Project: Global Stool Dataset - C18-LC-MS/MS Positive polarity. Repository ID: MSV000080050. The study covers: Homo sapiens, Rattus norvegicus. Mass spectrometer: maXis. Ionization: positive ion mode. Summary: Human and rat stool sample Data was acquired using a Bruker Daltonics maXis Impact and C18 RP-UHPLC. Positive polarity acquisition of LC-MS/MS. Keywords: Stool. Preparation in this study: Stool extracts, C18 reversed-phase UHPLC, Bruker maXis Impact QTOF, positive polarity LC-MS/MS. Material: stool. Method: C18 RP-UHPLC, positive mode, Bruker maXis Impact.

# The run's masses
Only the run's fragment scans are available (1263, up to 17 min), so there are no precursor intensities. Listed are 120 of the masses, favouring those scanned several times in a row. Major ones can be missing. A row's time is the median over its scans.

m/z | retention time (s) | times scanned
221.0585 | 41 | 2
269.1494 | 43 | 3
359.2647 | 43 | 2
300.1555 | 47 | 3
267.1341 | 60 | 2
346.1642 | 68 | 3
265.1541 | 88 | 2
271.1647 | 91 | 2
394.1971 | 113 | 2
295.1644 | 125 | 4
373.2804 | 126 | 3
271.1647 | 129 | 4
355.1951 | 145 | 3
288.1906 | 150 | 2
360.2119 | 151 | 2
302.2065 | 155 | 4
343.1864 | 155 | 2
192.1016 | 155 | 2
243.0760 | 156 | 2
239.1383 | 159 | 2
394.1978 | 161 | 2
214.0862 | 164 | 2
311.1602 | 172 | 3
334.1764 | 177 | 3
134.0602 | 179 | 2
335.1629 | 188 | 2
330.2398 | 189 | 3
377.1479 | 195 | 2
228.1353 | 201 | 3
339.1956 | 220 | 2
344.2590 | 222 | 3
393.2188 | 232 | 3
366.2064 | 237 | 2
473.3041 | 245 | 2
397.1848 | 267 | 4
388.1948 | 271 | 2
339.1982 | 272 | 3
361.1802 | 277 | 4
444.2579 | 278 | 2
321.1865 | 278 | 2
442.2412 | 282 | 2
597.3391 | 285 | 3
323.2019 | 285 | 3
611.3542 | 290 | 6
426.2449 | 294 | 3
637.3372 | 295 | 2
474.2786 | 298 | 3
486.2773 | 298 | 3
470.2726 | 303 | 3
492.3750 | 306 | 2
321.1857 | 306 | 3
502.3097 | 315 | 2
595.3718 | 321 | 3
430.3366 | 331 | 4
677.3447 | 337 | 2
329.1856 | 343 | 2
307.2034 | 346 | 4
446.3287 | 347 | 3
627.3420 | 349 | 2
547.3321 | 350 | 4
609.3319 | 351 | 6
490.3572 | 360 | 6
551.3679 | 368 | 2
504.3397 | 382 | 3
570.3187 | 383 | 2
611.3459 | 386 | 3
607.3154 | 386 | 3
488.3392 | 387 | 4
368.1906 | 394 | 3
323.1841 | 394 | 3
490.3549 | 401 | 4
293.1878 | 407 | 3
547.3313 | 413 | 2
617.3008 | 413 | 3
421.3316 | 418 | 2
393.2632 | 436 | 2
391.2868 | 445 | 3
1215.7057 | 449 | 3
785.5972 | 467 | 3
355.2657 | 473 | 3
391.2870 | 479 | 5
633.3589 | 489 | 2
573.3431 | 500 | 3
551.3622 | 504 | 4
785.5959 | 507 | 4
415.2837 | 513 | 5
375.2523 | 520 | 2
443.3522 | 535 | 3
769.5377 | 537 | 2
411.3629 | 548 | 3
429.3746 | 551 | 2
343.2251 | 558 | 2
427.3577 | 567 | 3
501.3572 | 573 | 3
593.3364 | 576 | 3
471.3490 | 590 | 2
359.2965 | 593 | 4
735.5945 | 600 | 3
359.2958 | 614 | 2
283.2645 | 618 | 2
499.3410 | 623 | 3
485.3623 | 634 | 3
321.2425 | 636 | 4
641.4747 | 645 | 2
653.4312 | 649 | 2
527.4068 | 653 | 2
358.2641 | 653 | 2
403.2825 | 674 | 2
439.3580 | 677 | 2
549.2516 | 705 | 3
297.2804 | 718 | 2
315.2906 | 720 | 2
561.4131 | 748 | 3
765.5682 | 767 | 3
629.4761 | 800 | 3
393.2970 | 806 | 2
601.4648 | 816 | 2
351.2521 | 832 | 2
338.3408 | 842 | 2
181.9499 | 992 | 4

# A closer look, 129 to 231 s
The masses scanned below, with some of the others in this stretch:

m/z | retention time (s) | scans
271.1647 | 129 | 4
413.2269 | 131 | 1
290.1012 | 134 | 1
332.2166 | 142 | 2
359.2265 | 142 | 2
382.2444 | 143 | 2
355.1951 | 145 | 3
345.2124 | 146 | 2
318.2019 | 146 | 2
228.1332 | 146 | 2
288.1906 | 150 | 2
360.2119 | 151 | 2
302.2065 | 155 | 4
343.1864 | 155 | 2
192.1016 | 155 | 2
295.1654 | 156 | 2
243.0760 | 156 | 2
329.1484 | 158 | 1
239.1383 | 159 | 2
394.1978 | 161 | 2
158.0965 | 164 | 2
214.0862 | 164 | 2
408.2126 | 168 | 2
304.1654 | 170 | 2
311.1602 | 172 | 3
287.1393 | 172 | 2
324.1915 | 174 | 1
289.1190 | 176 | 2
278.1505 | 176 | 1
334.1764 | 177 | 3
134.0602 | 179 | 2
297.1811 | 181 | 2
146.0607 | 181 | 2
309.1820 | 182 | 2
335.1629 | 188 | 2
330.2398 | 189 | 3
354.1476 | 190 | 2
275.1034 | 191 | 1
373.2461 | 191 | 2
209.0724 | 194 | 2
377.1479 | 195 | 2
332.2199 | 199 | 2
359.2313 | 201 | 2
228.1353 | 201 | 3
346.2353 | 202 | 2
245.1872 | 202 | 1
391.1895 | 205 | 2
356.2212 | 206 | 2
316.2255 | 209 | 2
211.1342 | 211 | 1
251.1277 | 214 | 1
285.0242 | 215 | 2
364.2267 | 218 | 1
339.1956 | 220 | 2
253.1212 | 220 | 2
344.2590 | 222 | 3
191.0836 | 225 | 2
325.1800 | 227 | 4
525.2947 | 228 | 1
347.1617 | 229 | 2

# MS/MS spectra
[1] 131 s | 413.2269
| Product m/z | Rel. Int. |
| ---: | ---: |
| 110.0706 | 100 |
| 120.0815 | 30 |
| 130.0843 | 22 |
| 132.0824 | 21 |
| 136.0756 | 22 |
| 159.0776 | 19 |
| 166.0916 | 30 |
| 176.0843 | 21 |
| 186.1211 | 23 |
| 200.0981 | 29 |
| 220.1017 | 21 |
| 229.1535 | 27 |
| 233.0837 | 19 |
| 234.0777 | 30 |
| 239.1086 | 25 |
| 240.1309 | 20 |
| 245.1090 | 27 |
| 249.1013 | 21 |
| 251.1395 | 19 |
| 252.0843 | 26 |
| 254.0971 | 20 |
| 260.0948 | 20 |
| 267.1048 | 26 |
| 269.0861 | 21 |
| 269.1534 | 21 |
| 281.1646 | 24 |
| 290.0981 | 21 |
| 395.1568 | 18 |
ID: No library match. Formula: undetermined. Low-mass fragments fit 120.0815 C8H10N+. Often a marker: 120.0815 (phenylalanine immonium); isomers are possible.

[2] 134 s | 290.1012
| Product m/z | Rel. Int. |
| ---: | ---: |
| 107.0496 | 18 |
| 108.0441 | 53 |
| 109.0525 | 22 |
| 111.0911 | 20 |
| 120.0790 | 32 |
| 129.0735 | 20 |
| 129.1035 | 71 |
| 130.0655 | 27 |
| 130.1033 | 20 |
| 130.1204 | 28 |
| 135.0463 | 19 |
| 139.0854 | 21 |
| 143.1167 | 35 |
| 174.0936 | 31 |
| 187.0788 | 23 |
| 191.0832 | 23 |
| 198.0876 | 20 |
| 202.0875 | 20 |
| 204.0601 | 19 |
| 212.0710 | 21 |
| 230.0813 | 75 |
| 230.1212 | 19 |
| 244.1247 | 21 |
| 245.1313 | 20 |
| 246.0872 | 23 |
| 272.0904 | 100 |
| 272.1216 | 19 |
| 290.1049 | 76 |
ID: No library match. Formula: undetermined. Precursor loses H2O to 272.0904. Low-mass fragments fit 130.0655 C9H8N+, 129.1035 C6H13N2O+. Often a marker: 130.0655 (indole methylene); isomers are possible.

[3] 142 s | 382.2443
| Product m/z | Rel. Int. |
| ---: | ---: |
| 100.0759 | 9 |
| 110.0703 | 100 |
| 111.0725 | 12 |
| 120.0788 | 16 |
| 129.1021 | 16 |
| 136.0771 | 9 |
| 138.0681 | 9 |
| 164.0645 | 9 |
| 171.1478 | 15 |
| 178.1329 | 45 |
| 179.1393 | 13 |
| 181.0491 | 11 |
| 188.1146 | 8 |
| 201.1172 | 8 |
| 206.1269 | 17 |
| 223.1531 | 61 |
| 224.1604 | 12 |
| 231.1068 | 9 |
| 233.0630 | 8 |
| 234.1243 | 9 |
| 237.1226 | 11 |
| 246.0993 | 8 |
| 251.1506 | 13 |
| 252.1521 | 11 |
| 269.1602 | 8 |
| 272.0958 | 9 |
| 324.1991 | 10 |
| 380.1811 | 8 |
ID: Ion formula probably C18H32N5O4+. This scan alone may not settle the call.
Ranked candidates for C18H31N5O4 [M+H]+:
0.09 CC(C)CC(NC(=O)C(CC(C)C)NC(=O)C(N)Cc1cnc[nH]1)C(=O)O
0.08 CCC(C)C(NC(=O)C(NC(=O)C(N)Cc1cnc[nH]1)C(C)CC)C(=O)O
0.07 CC(C)CC(N)C(=O)NC(Cc1cnc[nH]1)C(=O)NC(CC(C)C)C(=O)O
0.05 CCC(C)C(NC(=O)C(N)Cc1cnc[nH]1)C(=O)NC(CC(C)C)C(=O)O
0.04 CCC(C)C(NC(=O)C(Cc1cnc[nH]1)NC(=O)C(N)CC(C)C)C(=O)O
0.67 something else
Peak formulas, by exact mass:
100.0759: C5H10NO+
129.1021: C6H13N2O+
136.0771: C8H10NO+
179.1393: C7H19N2O3+
181.0491: C9H9O4+
188.1146: C6H14N5O2+
224.1604: C8H22N3O4+
234.1243: C12H16N3O2+
251.1506: C12H19N4O2+
269.1602: C12H21N4O3+

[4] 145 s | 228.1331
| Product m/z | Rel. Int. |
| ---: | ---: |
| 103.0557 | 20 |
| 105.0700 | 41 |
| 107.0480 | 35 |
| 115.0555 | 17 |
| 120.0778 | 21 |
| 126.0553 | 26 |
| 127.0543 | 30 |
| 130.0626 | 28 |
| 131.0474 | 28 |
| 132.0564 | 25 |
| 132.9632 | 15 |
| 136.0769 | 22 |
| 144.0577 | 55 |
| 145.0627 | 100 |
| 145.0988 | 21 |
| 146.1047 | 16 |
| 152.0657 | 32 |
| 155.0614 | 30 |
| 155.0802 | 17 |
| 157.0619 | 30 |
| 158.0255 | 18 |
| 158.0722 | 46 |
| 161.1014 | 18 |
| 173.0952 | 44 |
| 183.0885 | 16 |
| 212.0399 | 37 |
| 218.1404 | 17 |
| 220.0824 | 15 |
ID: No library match. Formula: undetermined.

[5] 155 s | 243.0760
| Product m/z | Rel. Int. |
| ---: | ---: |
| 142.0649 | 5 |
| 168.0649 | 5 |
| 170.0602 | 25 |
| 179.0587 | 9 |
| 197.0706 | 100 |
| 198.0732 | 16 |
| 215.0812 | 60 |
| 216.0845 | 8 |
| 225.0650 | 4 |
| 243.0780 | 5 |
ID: C13H11N2O3+; most likely C13H10N2O3 as [M+H]+. No structure assigned.
Ranked candidates for C13H10N2O3 [M+H]+:
0.08 Cc1nc(C(=O)O)cc2c1[nH]c1ccc(O)cc12 (in silico)
0.04 5-(6-hydroxy-1H-indol-3-yl)-1H-pyrrole-2-carboxylic acid, O=C(O)c1ccc(-c2c[nH]c3cc(O)ccc23)[nH]1
0.03 Cc1nc(C(=O)O)cc2c1[nH]c1cc(O)ccc12 (in silico)
0.03 5-(4-hydroxy-1H-indol-3-yl)-1H-pyrrole-2-carboxylic acid, O=C(O)c1ccc(-c2c[nH]c3cccc(O)c23)[nH]1
0.82 something else
Peak formulas, by exact mass:
142.0649: C10H8N+
170.0602: C11H8NO+ loss of C2H3NO2
197.0706: C12H9N2O+ loss of CH2O2
215.0812: C12H11N2O2+ loss of CO
225.0650: C13H9N2O2+ loss of H2O
243.0780: precursor

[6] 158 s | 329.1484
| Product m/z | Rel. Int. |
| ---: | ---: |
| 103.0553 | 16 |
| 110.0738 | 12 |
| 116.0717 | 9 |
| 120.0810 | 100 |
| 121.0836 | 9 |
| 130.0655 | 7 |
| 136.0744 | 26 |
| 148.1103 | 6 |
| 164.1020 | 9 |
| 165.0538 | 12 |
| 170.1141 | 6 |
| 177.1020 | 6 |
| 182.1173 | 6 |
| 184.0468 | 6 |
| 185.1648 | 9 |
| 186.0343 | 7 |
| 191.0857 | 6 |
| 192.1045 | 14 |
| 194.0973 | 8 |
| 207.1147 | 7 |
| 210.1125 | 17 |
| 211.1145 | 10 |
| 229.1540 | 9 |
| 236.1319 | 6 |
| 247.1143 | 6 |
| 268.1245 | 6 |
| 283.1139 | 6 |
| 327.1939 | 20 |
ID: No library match. Formula: undetermined. Low-mass fragments fit 130.0655 C9H8N+, 120.0810 C8H10N+, 116.0717 C5H10NO2+, 103.0553 C8H7+. Often a marker: 120.0810 (phenylalanine immonium); isomers are possible.

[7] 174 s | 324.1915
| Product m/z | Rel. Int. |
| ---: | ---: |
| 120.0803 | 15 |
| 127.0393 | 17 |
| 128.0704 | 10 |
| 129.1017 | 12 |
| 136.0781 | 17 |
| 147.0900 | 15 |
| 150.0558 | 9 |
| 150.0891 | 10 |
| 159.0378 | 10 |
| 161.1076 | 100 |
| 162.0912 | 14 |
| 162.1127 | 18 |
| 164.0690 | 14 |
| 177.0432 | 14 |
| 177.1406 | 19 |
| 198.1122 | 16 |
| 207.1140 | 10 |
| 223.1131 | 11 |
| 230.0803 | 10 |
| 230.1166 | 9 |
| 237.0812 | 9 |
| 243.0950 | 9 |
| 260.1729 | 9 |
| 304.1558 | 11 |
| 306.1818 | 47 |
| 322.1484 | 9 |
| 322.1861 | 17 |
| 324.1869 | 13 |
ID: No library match. Candidate ion formulas, none certain: C16H26N3O4+, score 0.52. Top candidate: [M+H]+ of C16H25N3O4. Assuming C16H26N3O4+: fragment formulas: 306.1818 C16H24N3O3+, 230.1166 C14H16NO2+, 207.1140 C11H15N2O2+, 198.1122 C10H16NO3+, 162.0912 C10H12NO+, 161.1076 C10H13N2+, 150.0558 C8H8NO2+, 129.1017 C6H13N2O+, 128.0704 C6H10NO2+, 127.0393 C6H7O3+, 120.0803 C8H10N+. Precursor loses H2O to 306.1818.

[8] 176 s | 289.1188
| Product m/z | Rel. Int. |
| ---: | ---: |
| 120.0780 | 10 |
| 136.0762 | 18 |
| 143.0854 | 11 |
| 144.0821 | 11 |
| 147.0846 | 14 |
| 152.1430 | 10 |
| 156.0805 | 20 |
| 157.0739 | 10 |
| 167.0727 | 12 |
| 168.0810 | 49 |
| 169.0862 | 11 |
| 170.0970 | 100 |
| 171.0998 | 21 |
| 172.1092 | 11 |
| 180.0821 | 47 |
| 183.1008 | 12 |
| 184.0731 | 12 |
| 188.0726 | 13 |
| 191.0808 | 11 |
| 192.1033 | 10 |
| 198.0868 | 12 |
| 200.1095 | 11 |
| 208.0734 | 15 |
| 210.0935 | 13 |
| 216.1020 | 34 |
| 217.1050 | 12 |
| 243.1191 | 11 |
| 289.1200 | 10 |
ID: C15H17N2O4+; most likely C15H16N2O4 as [M+H]+. No structure assigned.
Ranked candidates for C15H16N2O4 [M+H]+:
0.49 O=C(O)CCC1NC(C(=O)O)Cc2c1[nH]c1ccccc21
0.09 O=C(O)CCC1(C(=O)O)NCCc2c1[nH]c1ccccc21
0.42 something else
Peak formulas, by exact mass:
136.0762: C8H10NO+
143.0854: C11H11+
144.0821: C10H10N+
156.0805: C11H10N+
167.0727: C12H9N+•
168.0810: C12H10N+
170.0970: C12H12N+
180.0821: C13H10N+
191.0808: C10H11N2O2+ loss of C5H6O2
192.1033: C11H14NO2+ loss of C4H3NO2
208.0734: C11H12O4+•
216.1020: C13H14NO2+ loss of C2H3NO2
289.1200: precursor

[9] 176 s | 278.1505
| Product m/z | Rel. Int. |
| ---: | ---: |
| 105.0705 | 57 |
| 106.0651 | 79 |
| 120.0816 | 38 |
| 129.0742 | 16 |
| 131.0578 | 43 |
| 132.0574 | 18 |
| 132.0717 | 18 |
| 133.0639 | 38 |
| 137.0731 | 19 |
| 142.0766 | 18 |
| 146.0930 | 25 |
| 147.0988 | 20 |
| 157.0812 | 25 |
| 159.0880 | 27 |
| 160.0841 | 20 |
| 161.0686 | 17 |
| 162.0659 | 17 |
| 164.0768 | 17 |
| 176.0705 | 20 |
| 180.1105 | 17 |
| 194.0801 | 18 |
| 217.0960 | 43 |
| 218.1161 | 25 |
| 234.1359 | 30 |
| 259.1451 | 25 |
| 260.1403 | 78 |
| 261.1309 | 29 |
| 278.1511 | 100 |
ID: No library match. Candidate ion formulas, none certain: C14H20N3O3+, score 0.56. Top candidate: [M+H]+ of C14H19N3O3. Assuming C14H20N3O3+: fragments: 260.1403 C14H18N3O2+, 176.0705 C10H10NO2+, 162.0659 C8H8N3O+, 146.0930 C5H12N3O2+, 120.0816 C8H10N+, 106.0651 C7H8N+, 105.0705 C8H9+. Precursor loses H2O to 260.1403.

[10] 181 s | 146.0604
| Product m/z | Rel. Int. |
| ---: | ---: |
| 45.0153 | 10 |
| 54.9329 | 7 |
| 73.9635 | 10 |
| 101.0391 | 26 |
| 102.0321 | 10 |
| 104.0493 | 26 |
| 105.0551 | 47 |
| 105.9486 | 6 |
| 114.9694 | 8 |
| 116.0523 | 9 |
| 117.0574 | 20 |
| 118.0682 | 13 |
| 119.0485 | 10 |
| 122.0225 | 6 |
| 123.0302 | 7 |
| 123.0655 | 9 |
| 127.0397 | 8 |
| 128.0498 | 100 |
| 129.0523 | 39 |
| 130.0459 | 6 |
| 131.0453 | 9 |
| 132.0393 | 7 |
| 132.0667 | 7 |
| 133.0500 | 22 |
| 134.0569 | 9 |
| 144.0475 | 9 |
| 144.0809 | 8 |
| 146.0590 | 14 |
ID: Ion formula C9H8NO+; adduct and structure open.
Peak formulas, by exact mass:
101.0391: C8H5+ loss of CH3NO
104.0493: C7H6N+ loss of C2H2O
117.0574: C8H7N+•
119.0485: C8H7O+ loss of HCN
128.0498: C9H6N+ loss of H2O
146.0590: precursor

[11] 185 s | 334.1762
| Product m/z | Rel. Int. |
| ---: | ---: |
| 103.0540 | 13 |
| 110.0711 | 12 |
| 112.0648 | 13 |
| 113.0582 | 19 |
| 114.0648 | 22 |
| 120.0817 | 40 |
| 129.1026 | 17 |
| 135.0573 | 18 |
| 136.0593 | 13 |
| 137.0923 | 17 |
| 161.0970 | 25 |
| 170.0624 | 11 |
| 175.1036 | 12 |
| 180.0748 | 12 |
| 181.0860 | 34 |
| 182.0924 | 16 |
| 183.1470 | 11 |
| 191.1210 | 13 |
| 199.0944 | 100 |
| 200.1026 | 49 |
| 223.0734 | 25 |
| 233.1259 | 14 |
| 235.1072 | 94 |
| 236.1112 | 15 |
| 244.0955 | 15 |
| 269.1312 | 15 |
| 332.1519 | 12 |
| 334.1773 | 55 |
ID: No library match. Formula: undetermined. Low-mass fragments fit 120.0817 C8H10N+, 110.0711 C5H8N3+, 103.0540 C8H7+. Often a marker: 120.0817 (phenylalanine immonium); isomers are possible.

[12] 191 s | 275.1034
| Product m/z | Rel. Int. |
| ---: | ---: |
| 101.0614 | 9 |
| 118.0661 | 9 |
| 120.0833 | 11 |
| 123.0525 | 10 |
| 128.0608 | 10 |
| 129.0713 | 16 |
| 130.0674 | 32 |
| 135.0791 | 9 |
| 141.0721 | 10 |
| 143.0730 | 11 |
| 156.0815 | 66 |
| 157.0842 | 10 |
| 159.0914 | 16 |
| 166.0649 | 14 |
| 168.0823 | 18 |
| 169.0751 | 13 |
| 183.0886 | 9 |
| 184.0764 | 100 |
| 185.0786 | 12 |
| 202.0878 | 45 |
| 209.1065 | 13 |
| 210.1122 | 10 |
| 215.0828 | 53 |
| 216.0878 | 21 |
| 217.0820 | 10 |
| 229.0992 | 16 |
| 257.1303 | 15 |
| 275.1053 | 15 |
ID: Formula only (level 4): C14H14N2O4, [M+H]+.
Peak formulas, by exact mass:
118.0661: C8H8N+
129.0713: C10H9+
143.0730: C10H9N+•
156.0815: C11H10N+
159.0914: C10H11N2+
166.0649: C12H8N+
168.0823: C12H10N+
184.0764: C12H10NO+ loss of C2H5NO3
202.0878: C12H12NO2+ loss of C2H3NO2
215.0828: C12H11N2O2+ loss of C2H4O2
229.0992: C13H13N2O2+ loss of CH2O2
275.1053: precursor

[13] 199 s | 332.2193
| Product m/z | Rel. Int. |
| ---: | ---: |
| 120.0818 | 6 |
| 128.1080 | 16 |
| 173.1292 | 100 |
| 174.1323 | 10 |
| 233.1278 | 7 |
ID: C15H30N3O5+; most likely C15H29N3O5 as [M+H]+. No structure assigned. Class: Carboxylic acids and derivatives.
Peak formulas, by exact mass:
120.0818: C8H10N+
128.1080: C7H14NO+
173.1292: C8H17N2O2+
233.1278: C13H17N2O2+

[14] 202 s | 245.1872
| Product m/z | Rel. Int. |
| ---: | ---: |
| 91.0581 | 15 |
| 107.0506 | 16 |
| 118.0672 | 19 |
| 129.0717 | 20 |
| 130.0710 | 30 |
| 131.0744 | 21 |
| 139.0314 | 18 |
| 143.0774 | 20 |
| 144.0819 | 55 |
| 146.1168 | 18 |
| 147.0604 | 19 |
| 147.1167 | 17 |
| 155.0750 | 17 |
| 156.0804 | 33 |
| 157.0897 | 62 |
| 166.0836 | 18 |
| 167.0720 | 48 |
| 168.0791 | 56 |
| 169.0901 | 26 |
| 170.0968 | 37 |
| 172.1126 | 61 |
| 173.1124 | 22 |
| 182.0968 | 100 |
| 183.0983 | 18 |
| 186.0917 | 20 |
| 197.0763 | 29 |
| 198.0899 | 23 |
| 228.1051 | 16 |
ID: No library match. Formula: undetermined. Low-mass fragments fit 172.1126 C12H14N+.

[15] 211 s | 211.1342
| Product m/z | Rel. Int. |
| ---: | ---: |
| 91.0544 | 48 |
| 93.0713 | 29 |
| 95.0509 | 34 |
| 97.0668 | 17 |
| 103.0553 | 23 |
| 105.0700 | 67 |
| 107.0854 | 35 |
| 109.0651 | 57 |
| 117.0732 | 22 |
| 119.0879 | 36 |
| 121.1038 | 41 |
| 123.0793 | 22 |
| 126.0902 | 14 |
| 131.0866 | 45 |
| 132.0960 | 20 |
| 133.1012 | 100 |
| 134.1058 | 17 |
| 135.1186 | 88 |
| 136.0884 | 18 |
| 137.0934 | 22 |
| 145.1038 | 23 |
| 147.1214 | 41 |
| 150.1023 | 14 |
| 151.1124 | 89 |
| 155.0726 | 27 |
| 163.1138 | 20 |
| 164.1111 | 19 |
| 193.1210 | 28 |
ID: Ion formula probably C12H19O3+. This scan alone may not settle the call. Some main peaks are unassigned, so the spectrum may be mixed.

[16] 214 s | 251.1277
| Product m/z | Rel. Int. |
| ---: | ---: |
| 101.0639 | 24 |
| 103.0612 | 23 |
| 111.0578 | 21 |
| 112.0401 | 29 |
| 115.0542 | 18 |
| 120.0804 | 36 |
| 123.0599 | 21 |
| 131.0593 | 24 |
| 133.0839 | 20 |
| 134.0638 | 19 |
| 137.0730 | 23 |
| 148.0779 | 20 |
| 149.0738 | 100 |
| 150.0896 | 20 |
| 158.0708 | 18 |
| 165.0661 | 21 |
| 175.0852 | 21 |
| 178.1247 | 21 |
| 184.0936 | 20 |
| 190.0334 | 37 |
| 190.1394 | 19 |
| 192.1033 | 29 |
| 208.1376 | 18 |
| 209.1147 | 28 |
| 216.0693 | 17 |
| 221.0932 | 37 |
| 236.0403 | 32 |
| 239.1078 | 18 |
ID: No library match. Formula: undetermined. Low-mass fragments fit 120.0804 C8H10N+, 115.0542 C9H7+. Often a marker: 120.0804 (phenylalanine immonium); isomers are possible.

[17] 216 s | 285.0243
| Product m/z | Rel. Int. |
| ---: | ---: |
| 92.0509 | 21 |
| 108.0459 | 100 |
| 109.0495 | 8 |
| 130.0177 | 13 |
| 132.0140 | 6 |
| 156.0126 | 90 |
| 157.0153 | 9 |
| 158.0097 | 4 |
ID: Likely Sulfachloropyridazine, Nc1ccc(S(=O)(=O)Nc2ccc(Cl)nn2)cc1 (C10H9ClN4O2S, [M+H]+).

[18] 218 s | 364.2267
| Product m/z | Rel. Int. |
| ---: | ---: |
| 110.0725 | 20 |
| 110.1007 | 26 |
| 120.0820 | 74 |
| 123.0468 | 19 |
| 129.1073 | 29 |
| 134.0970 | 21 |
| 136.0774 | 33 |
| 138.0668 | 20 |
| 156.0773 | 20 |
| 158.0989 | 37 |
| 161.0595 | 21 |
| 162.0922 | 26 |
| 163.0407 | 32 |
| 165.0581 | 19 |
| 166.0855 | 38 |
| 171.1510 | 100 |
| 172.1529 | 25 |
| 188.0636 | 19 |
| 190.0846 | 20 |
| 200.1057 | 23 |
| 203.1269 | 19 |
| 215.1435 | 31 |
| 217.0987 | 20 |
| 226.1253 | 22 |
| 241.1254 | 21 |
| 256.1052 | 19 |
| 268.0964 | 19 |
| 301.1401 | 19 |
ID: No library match. Formula: undetermined. Low-mass fragments fit 134.0970 C9H12N+, 120.0820 C8H10N+. Often a marker: 120.0820 (phenylalanine immonium); isomers are possible.

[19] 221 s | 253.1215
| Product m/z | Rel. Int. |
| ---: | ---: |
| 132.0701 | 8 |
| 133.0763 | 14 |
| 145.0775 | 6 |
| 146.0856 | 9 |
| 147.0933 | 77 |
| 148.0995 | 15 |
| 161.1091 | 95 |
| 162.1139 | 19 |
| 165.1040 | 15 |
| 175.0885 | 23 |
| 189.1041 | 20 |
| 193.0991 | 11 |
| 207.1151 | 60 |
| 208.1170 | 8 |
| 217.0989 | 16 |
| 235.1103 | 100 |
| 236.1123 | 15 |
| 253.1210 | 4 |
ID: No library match. Candidate ion formulas, none certain: C10H22O5P+, score 0.76. Top candidate: [M+H]+ of C10H21O5P. Assuming C10H22O5P+: assigned ions: 235.1103 C10H20O4P+, 217.0989 C10H18O3P+, 207.1151 C9H20O3P+, 193.0991 C8H18O3P+. Precursor loses H2O to 235.1103, 2 H2O to 217.0989, CH2O2 to 207.1151, CH2O2 + H2O to 189.1041.

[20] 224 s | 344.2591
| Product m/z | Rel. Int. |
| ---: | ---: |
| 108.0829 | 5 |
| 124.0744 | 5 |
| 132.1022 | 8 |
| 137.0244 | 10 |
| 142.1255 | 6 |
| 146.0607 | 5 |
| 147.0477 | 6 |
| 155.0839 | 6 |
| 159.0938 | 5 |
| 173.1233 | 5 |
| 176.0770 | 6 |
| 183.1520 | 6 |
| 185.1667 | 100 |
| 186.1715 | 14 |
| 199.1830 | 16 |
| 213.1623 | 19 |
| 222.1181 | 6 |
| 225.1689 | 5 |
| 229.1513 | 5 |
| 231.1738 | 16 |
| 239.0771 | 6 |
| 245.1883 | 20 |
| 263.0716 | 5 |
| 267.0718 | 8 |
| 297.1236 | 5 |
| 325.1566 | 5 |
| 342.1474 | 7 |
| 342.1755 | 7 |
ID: Ion formula probably C22H34NO2+. Some main peaks are unassigned, so the spectrum may be mixed.

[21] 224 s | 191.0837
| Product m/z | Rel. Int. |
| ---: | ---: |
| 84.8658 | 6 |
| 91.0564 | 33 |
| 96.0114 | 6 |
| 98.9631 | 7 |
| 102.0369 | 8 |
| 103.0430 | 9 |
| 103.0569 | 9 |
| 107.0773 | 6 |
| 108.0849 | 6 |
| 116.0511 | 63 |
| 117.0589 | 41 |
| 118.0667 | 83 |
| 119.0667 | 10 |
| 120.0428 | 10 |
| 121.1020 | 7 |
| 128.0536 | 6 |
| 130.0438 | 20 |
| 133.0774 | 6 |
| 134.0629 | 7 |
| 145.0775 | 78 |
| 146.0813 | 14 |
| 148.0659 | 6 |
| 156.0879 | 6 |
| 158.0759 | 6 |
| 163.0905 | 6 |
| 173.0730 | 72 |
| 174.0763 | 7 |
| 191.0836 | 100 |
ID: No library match. Formula: undetermined. Precursor loses H2O to 173.0730, CH2O2 to 145.0775, C2H5NO2 to 116.0511.

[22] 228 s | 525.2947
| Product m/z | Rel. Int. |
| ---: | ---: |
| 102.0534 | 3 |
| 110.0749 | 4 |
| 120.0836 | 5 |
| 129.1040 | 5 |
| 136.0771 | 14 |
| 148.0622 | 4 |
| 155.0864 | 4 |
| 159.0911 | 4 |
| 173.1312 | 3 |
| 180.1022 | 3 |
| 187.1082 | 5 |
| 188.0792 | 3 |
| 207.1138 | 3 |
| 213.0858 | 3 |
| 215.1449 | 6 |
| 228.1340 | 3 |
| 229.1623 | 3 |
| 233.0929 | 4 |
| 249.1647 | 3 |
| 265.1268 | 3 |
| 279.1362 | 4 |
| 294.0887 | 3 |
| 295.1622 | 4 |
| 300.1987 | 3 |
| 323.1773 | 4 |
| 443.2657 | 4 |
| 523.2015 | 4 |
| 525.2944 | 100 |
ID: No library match. Formula: undetermined. Low-mass fragments fit 155.0864 C12H11+, 136.0771 C8H10NO+. Often a marker: 136.0771 (tyrosine immonium); isomers are possible.

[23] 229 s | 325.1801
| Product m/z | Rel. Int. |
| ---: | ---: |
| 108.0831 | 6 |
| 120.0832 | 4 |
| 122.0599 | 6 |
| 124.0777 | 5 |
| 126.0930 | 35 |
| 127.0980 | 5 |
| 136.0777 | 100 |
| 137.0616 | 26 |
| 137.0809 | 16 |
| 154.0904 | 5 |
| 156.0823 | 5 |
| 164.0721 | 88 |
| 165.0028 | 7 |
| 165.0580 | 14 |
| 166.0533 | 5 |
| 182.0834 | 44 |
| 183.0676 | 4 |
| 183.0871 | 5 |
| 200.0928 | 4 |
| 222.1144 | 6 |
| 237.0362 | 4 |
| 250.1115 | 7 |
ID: Ion formula probably C19H26NaO3+. Another ion of the same compound would help confirm this. Some main peaks are unassigned, so the spectrum may be mixed.

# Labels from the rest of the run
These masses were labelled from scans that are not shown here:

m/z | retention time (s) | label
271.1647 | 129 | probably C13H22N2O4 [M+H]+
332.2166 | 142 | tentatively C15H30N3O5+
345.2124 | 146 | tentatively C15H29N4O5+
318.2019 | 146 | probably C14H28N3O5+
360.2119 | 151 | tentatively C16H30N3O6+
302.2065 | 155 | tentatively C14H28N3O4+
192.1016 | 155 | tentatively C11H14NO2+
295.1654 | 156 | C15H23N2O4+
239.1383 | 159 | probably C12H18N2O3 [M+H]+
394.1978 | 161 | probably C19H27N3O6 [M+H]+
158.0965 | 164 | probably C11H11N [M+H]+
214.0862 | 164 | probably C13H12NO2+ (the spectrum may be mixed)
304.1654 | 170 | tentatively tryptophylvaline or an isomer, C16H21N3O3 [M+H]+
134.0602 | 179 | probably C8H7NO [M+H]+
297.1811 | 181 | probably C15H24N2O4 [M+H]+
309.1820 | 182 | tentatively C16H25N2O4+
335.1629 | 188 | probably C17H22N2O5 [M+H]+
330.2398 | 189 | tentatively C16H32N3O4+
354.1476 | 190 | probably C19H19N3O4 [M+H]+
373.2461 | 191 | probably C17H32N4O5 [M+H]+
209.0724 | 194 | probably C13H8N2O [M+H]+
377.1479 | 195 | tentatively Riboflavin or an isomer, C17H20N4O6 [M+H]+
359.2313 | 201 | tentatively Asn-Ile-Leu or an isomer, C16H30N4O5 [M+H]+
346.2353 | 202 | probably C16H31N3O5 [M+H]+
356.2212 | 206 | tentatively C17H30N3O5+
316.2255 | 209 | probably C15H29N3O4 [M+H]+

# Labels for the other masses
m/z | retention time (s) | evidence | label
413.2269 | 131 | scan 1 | unlabelled
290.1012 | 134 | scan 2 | unlabelled
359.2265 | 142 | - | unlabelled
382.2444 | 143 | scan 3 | tentatively C18H32N5O4+
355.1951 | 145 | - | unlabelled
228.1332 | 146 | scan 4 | unlabelled
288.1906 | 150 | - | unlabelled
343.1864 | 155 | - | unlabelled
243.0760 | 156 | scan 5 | probably C13H10N2O3 [M+H]+
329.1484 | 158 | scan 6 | unlabelled
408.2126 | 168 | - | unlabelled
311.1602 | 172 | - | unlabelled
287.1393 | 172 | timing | probably [M+H-NH3]+ of the molecule that gives 304.1654 (tentatively tryptophylvaline or an isomer)
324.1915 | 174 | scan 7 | unlabelled
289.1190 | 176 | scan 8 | probably C15H16N2O4 [M+H]+
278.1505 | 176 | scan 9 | unlabelled
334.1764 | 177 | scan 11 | unlabelled
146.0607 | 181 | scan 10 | C9H8NO+
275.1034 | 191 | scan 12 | probably C14H14N2O4 [M+H]+
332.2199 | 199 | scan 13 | probably C15H29N3O5 [M+H]+
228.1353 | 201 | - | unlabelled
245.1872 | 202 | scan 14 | unlabelled
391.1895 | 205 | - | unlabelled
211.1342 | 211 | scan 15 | tentatively C12H19O3+ (the spectrum may be mixed)
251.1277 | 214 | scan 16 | unlabelled
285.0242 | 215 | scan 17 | likely Sulfachloropyridazine, C10H9ClN4O2S [M+H]+, often an added standard
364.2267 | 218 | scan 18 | unlabelled
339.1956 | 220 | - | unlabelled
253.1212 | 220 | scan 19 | unlabelled
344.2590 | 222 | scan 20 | tentatively C22H34NO2+ (the spectrum may be mixed)
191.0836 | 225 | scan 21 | unlabelled
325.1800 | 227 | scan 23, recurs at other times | tentatively C19H26NaO3+ (the spectrum may be mixed) (perhaps background, or a peak's tail)
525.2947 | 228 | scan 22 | unlabelled
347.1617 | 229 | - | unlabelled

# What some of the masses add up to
- At 170 s, 2 masses probably come from one molecule, tentatively tryptophylvaline or an isomer (C16H21N3O3): 304.1654 [M+H]+ and 287.1393 [M+H-NH3]+.